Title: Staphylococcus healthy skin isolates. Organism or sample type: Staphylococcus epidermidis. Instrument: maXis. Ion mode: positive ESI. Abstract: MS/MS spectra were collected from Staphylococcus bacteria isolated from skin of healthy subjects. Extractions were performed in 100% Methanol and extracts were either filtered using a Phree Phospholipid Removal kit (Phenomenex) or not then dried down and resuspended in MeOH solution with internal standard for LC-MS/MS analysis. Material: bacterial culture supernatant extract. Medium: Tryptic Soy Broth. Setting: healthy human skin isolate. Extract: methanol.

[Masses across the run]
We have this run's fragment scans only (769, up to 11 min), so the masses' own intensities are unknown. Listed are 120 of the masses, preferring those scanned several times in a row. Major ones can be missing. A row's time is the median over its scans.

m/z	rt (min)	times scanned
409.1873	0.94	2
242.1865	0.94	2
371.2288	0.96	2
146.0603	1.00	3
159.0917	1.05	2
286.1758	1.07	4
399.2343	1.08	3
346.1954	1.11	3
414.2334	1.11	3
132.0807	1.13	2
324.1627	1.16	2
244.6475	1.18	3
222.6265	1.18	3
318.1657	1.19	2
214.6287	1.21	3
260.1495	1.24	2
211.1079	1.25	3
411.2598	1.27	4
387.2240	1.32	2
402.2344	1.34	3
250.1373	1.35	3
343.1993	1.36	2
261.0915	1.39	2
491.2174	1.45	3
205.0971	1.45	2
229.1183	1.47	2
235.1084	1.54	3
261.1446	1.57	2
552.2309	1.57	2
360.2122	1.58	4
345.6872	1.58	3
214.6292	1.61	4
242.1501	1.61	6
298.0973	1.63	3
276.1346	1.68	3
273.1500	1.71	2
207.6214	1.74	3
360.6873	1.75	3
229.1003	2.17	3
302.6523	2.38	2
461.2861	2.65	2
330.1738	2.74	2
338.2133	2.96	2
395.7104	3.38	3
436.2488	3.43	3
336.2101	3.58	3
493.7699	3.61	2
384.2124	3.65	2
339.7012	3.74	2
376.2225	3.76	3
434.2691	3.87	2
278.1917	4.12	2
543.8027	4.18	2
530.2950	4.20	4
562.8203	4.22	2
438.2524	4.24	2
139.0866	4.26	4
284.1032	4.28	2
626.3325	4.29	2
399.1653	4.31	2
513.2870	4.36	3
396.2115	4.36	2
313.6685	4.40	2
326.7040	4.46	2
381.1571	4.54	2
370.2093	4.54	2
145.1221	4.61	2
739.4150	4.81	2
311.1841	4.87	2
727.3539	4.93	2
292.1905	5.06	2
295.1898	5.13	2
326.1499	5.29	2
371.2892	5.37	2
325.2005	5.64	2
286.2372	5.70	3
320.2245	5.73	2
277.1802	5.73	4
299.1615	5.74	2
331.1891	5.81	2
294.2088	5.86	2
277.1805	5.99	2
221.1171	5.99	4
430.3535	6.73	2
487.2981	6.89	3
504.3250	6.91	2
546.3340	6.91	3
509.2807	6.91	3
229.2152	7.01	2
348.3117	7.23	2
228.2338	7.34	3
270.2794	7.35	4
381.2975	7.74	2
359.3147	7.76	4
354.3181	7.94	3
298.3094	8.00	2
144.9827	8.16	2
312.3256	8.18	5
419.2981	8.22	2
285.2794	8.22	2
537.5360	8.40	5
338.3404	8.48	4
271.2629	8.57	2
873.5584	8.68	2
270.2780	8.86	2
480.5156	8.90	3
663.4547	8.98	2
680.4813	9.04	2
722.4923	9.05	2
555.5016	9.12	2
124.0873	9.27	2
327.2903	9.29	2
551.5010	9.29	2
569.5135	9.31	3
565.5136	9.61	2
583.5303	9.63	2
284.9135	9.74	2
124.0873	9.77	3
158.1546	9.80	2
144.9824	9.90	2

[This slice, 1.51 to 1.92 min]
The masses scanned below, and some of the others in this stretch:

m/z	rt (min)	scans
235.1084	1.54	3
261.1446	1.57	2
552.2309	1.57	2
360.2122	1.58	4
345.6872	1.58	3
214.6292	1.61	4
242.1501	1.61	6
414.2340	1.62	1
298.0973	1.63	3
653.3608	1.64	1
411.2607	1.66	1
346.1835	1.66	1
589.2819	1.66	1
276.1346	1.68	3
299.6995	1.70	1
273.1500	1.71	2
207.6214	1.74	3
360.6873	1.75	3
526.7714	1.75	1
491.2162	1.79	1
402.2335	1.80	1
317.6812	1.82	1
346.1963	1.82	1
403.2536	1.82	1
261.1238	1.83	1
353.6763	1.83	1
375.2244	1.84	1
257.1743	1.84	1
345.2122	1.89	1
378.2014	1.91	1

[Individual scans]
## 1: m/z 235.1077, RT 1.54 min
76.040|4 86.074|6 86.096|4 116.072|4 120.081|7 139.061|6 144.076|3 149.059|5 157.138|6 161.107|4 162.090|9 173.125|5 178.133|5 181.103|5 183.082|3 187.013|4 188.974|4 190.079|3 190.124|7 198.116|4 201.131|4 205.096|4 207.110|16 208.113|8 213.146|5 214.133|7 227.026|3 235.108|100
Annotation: Best ion formula, uncertain: C12H15N2O3+. A better scan would help confirm this.

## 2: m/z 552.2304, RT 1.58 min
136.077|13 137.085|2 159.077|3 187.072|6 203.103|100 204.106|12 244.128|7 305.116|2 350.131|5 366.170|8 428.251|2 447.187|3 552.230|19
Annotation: Tentatively CC(NC(=O)C(N)CC(=O)O)C(=O)NC(Cc1ccc(O)cc1)C(=O)N1CCCC1C(=O)NC(CO)C(=O)O or a related isomer (C24H33N5O10, [M+H]+). (p = 0.52). Class: Polypeptides.
Assigned peaks:
552.230 C24H34N5O10+ (precursor)
244.128 C10H18N3O4+
203.103 C8H15N2O4+
187.072 C7H11N2O4+
136.077 C8H10NO+

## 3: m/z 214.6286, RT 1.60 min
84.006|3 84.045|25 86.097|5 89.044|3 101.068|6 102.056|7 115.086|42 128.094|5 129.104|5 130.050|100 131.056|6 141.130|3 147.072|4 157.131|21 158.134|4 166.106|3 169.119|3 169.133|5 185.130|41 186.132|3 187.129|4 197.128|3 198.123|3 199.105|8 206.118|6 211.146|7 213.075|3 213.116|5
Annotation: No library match. No formula scored well.

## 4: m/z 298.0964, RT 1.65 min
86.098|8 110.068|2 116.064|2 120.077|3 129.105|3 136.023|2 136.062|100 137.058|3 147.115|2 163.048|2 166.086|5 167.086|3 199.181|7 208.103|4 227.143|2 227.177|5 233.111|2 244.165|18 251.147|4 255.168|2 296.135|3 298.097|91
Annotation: Likely formula C11H15N5O3S ([M+H]+, ion C11H16N5O3S+). (p = 0.86).
Assigned peaks:
298.097 C11H16N5O3S+ (precursor)
166.086 C9H12NO2+
136.062 C5H6N5+
86.098 C5H12N+
Ranked candidates for C11H15N5O3S [M+H]+:
5'-methylthioadenosine, CSCC1OC(n2cnc3c(N)ncnc32)C(O)C1O, p=26%
2-(6-aminopurin-9-yl)-5-(1-sulfanylethyl)oxolane-3,4-diol, CC(S)C1OC(n2cnc3c(N)ncnc32)C(O)C1O, p=5%
CSC1C(O)C(CO)OC1n1cnc2c(N)ncnc21, p=5%
CC1(n2cnc3c(N)ncnc32)OC(CO)C(O)C1S, p=4%
not listed, p=60%

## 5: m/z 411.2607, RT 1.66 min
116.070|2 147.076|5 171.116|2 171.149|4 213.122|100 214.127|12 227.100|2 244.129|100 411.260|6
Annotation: [M+H]+ of C20H34N4O5; probably CC(C)C(N)C(=O)NC(C(=O)N1CCCC1C(=O)N1CCCC1C(=O)O)C(C)C or a near isomer. (p = 0.74). Class: Polypeptides.
Assigned peaks:
411.260 C20H35N4O5+ (precursor)
244.129 C10H18N3O4+
213.122 C10H17N2O3+
171.149 C9H19N2O+
147.076 C5H11N2O3+

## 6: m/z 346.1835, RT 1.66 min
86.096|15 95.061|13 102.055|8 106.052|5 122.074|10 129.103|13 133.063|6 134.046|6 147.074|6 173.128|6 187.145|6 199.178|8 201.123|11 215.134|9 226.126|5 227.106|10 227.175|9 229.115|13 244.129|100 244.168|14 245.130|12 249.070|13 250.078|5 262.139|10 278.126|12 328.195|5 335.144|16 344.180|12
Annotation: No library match. No formula scored well. By mass alone: 102.055 C4H8NO2+, 95.061 C5H7N2+, 86.096 C5H12N+.

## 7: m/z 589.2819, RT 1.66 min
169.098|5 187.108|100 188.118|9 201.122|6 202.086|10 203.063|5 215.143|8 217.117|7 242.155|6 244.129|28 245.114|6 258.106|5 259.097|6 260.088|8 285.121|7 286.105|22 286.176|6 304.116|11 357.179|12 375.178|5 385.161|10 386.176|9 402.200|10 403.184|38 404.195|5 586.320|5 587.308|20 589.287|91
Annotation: Best ion formula, uncertain: C24H41N6O11+. (p = 0.75).
Assigned peaks:
589.287 C24H41N6O11+ (precursor)
286.176 C13H24N3O4+
244.129 C10H18N3O4+
242.155 C16H20NO+
215.143 C15H19O+
202.086 C12H12NO2+
201.122 C9H17N2O3+
188.118 C11H14N3+
187.108 C8H15N2O3+
169.098 C8H13N2O2+

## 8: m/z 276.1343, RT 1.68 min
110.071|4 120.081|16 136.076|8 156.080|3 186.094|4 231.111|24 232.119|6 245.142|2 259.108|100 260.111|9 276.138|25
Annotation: Tentatively Cyclo(S-Phe-S-Gln), NC(=O)CCC1NC(=O)C(Cc2ccccc2)NC1=O or a related isomer (C14H17N3O3, [M+H]+). (p = 0.63). Class: Carboxylic acids and derivatives.
Assigned peaks:
259.108 C14H15N2O3+ loss of NH3
231.111 C13H15N2O2+ loss of CH3NO
136.076 C8H10NO+
120.081 C8H10N+
110.071 C5H8N3+

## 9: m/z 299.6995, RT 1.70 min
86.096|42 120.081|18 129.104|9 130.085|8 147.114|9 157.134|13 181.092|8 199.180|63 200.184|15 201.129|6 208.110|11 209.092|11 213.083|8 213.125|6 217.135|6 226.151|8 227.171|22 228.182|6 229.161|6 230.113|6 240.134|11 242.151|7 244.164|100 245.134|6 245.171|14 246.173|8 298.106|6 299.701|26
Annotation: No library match. No formula scored well. By mass alone: 86.096 C5H12N+.

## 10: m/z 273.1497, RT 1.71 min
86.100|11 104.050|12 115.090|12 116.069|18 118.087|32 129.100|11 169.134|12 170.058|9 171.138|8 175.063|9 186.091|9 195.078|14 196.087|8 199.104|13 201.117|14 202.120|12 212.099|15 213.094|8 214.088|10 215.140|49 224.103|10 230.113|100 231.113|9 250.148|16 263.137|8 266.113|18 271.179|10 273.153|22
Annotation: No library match. No formula scored well. By mass alone: 116.069 C5H10NO2+.

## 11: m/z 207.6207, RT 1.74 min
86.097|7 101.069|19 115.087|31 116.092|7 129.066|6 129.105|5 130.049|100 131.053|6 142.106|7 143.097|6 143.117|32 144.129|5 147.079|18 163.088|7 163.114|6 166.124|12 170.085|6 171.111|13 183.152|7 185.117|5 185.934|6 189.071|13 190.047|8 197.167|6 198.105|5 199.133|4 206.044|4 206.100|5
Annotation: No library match. No formula scored well.

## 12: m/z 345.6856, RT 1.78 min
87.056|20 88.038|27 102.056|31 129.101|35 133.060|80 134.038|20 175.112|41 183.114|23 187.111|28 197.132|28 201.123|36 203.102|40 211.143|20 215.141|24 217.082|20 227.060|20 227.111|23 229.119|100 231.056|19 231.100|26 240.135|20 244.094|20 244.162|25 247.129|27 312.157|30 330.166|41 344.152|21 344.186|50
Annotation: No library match. No formula scored well. By mass alone: 102.056 C4H8NO2+, 88.038 C3H6NO2+, 87.056 C3H7N2O+.

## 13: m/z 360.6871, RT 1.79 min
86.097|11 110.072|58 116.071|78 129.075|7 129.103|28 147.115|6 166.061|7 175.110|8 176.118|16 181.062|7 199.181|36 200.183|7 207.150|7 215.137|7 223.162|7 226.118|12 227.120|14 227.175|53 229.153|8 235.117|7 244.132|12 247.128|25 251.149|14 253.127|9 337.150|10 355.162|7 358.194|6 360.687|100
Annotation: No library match. No formula scored well. By mass alone: 116.071 C5H10NO2+, 86.097 C5H12N+.

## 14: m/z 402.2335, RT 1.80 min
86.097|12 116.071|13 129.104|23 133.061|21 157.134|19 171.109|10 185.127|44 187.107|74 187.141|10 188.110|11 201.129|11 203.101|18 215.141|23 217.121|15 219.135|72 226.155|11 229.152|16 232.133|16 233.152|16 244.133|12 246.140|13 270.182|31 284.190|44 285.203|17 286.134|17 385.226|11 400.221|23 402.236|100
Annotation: Likely formula C17H31N5O6 ([M+H]+, ion C17H32N5O6+). A better scan would help confirm this. (p = 0.75).
Assigned peaks:
402.236 C17H32N5O6+ (precursor)
270.182 C13H24N3O3+
244.133 C15H18NO2+
232.133 C14H18NO2+
229.152 C11H21N2O3+
226.155 C11H20N3O2+
219.135 C9H19N2O4+
217.121 C14H17O2+
203.101 C8H15N2O4+
201.129 C14H17O+
187.107 C8H15N2O3+
157.134 C8H17N2O+
133.061 C4H9N2O3+
129.104 C6H13N2O+
116.071 C5H10NO2+
86.097 C5H12N+

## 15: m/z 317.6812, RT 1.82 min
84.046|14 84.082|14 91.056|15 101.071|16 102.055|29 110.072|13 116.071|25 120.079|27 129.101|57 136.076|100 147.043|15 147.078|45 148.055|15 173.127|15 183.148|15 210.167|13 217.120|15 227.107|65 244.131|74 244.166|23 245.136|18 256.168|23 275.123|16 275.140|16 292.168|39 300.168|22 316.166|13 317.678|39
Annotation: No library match. No formula scored well. By mass alone: 116.071 C5H10NO2+, 102.055 C4H8NO2+, 101.071 C4H9N2O+, 84.082 C5H10N+, 84.046 C4H6NO+.

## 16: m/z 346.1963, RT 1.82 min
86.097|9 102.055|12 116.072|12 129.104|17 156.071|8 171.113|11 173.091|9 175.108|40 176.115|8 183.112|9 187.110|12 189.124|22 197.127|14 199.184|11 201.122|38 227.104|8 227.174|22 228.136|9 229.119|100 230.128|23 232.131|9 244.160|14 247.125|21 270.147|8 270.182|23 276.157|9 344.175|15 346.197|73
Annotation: Likely formula C15H27N3O6 ([M+H]+, ion C15H28N3O6+). (p = 0.95).
Assigned peaks:
346.197 C15H28N3O6+ (precursor)
276.157 C11H22N3O5+ loss of C4H6O
270.182 C13H24N3O3+ loss of C2H4O3
270.147 C12H20N3O4+ loss of C3H8O2
230.128 C13H16N3O+
229.119 C10H17N2O4+
228.136 C10H18N3O3+
227.174 C12H23N2O2+
227.104 C10H15N2O4+
201.122 C9H17N2O3+
197.127 C10H17N2O2+
189.124 C8H17N2O3+
183.112 C9H15N2O2+
175.108 C7H15N2O3+
173.091 C7H13N2O3+
171.113 C8H15N2O2+
116.072 C5H10NO2+
102.055 C4H8NO2+
86.097 C5H12N+
Ranked candidates for C15H27N3O6 [M+H]+:
Glu-Val-Val, CC(C)C(NC(=O)C(NC(=O)C(N)CCC(=O)O)C(C)C)C(=O)O, p=5%
Asp-Ile-Val, CCC(C)C(NC(=O)C(N)CC(=O)O)C(=O)NC(C(=O)O)C(C)C, p=5%
Val-Glu-Val, CC(C)C(N)C(=O)NC(CCC(=O)O)C(=O)NC(C(=O)O)C(C)C, p=4%
not listed, p=86%

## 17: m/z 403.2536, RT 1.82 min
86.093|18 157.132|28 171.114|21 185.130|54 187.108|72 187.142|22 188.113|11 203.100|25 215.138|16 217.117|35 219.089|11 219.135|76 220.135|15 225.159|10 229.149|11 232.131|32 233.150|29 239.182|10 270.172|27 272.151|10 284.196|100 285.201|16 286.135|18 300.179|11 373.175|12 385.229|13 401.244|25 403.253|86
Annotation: Likely formula C18H34N4O6 ([M+H]+, ion C18H35N4O6+). A better scan would help confirm this. (p = 0.89).
Assigned peaks:
403.253 C18H35N4O6+ (precursor)
300.179 C15H26NO5+
284.196 C14H26N3O3+
233.150 C10H21N2O4+
232.131 C9H18N3O4+
225.159 C12H21N2O2+
220.135 C13H18NO2+
217.117 C9H17N2O4+
215.138 C10H19N2O3+
203.100 C8H15N2O4+
187.142 C9H19N2O2+
187.108 C8H15N2O3+
185.130 C9H17N2O2+
171.114 C8H15N2O2+
157.132 C8H17N2O+

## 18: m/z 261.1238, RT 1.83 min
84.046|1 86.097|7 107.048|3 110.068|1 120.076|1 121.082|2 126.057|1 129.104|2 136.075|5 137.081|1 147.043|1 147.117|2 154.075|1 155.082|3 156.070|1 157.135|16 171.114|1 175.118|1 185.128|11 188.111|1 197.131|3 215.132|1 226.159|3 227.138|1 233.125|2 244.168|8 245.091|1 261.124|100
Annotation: Ion formula C14H17N2O3+; adduct and structure open.

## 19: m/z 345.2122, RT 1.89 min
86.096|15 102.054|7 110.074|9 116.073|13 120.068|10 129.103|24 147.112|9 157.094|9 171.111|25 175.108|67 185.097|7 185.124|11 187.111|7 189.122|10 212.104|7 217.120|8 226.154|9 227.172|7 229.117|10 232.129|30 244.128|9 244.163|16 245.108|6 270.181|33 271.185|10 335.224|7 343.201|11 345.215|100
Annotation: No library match. No formula scored well. Precursor loses C2H5NO2 to 270.181. By mass alone: 102.054 C4H8NO2+, 86.096 C5H12N+.

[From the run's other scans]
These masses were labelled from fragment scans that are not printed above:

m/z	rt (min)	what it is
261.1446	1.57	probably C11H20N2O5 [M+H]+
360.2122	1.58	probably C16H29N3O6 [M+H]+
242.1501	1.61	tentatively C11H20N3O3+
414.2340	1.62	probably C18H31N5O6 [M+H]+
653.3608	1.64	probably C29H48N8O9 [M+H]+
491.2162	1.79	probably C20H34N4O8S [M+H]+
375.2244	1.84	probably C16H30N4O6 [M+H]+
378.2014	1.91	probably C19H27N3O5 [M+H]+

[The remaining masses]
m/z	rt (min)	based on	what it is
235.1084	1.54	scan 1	tentatively C12H15N2O3+
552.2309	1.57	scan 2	tentatively CC(NC(=O)C(N)CC(=O)O)C(=O)NC(Cc1ccc(O)cc1)C(=O)N1CCCC1C(=O)NC(CO)C(=O)O or an isomer, C24H33N5O10 [M+H]+
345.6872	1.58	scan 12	unlabelled
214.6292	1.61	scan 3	unlabelled
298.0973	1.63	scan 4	probably C11H15N5O3S [M+H]+
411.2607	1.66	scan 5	likely CC(C)C(N)C(=O)NC(C(=O)N1CCCC1C(=O)N1CCCC1C(=O)O)C(C)C or an isomer, C20H34N4O5 [M+H]+
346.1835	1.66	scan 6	unlabelled
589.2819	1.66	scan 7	tentatively C24H41N6O11+
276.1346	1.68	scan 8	tentatively Cyclo(S-Phe-S-Gln) or an isomer, C14H17N3O3 [M+H]+
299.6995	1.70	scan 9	unlabelled
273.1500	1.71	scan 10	unlabelled
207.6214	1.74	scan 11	unlabelled
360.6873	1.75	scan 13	unlabelled
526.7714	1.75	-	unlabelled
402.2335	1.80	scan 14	probably C17H31N5O6 [M+H]+
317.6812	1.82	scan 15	unlabelled
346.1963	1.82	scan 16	probably C15H27N3O6 [M+H]+
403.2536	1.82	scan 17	probably C18H34N4O6 [M+H]+
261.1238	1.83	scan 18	probably C14H17N2O3+
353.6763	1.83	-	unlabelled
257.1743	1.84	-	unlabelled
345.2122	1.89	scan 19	unlabelled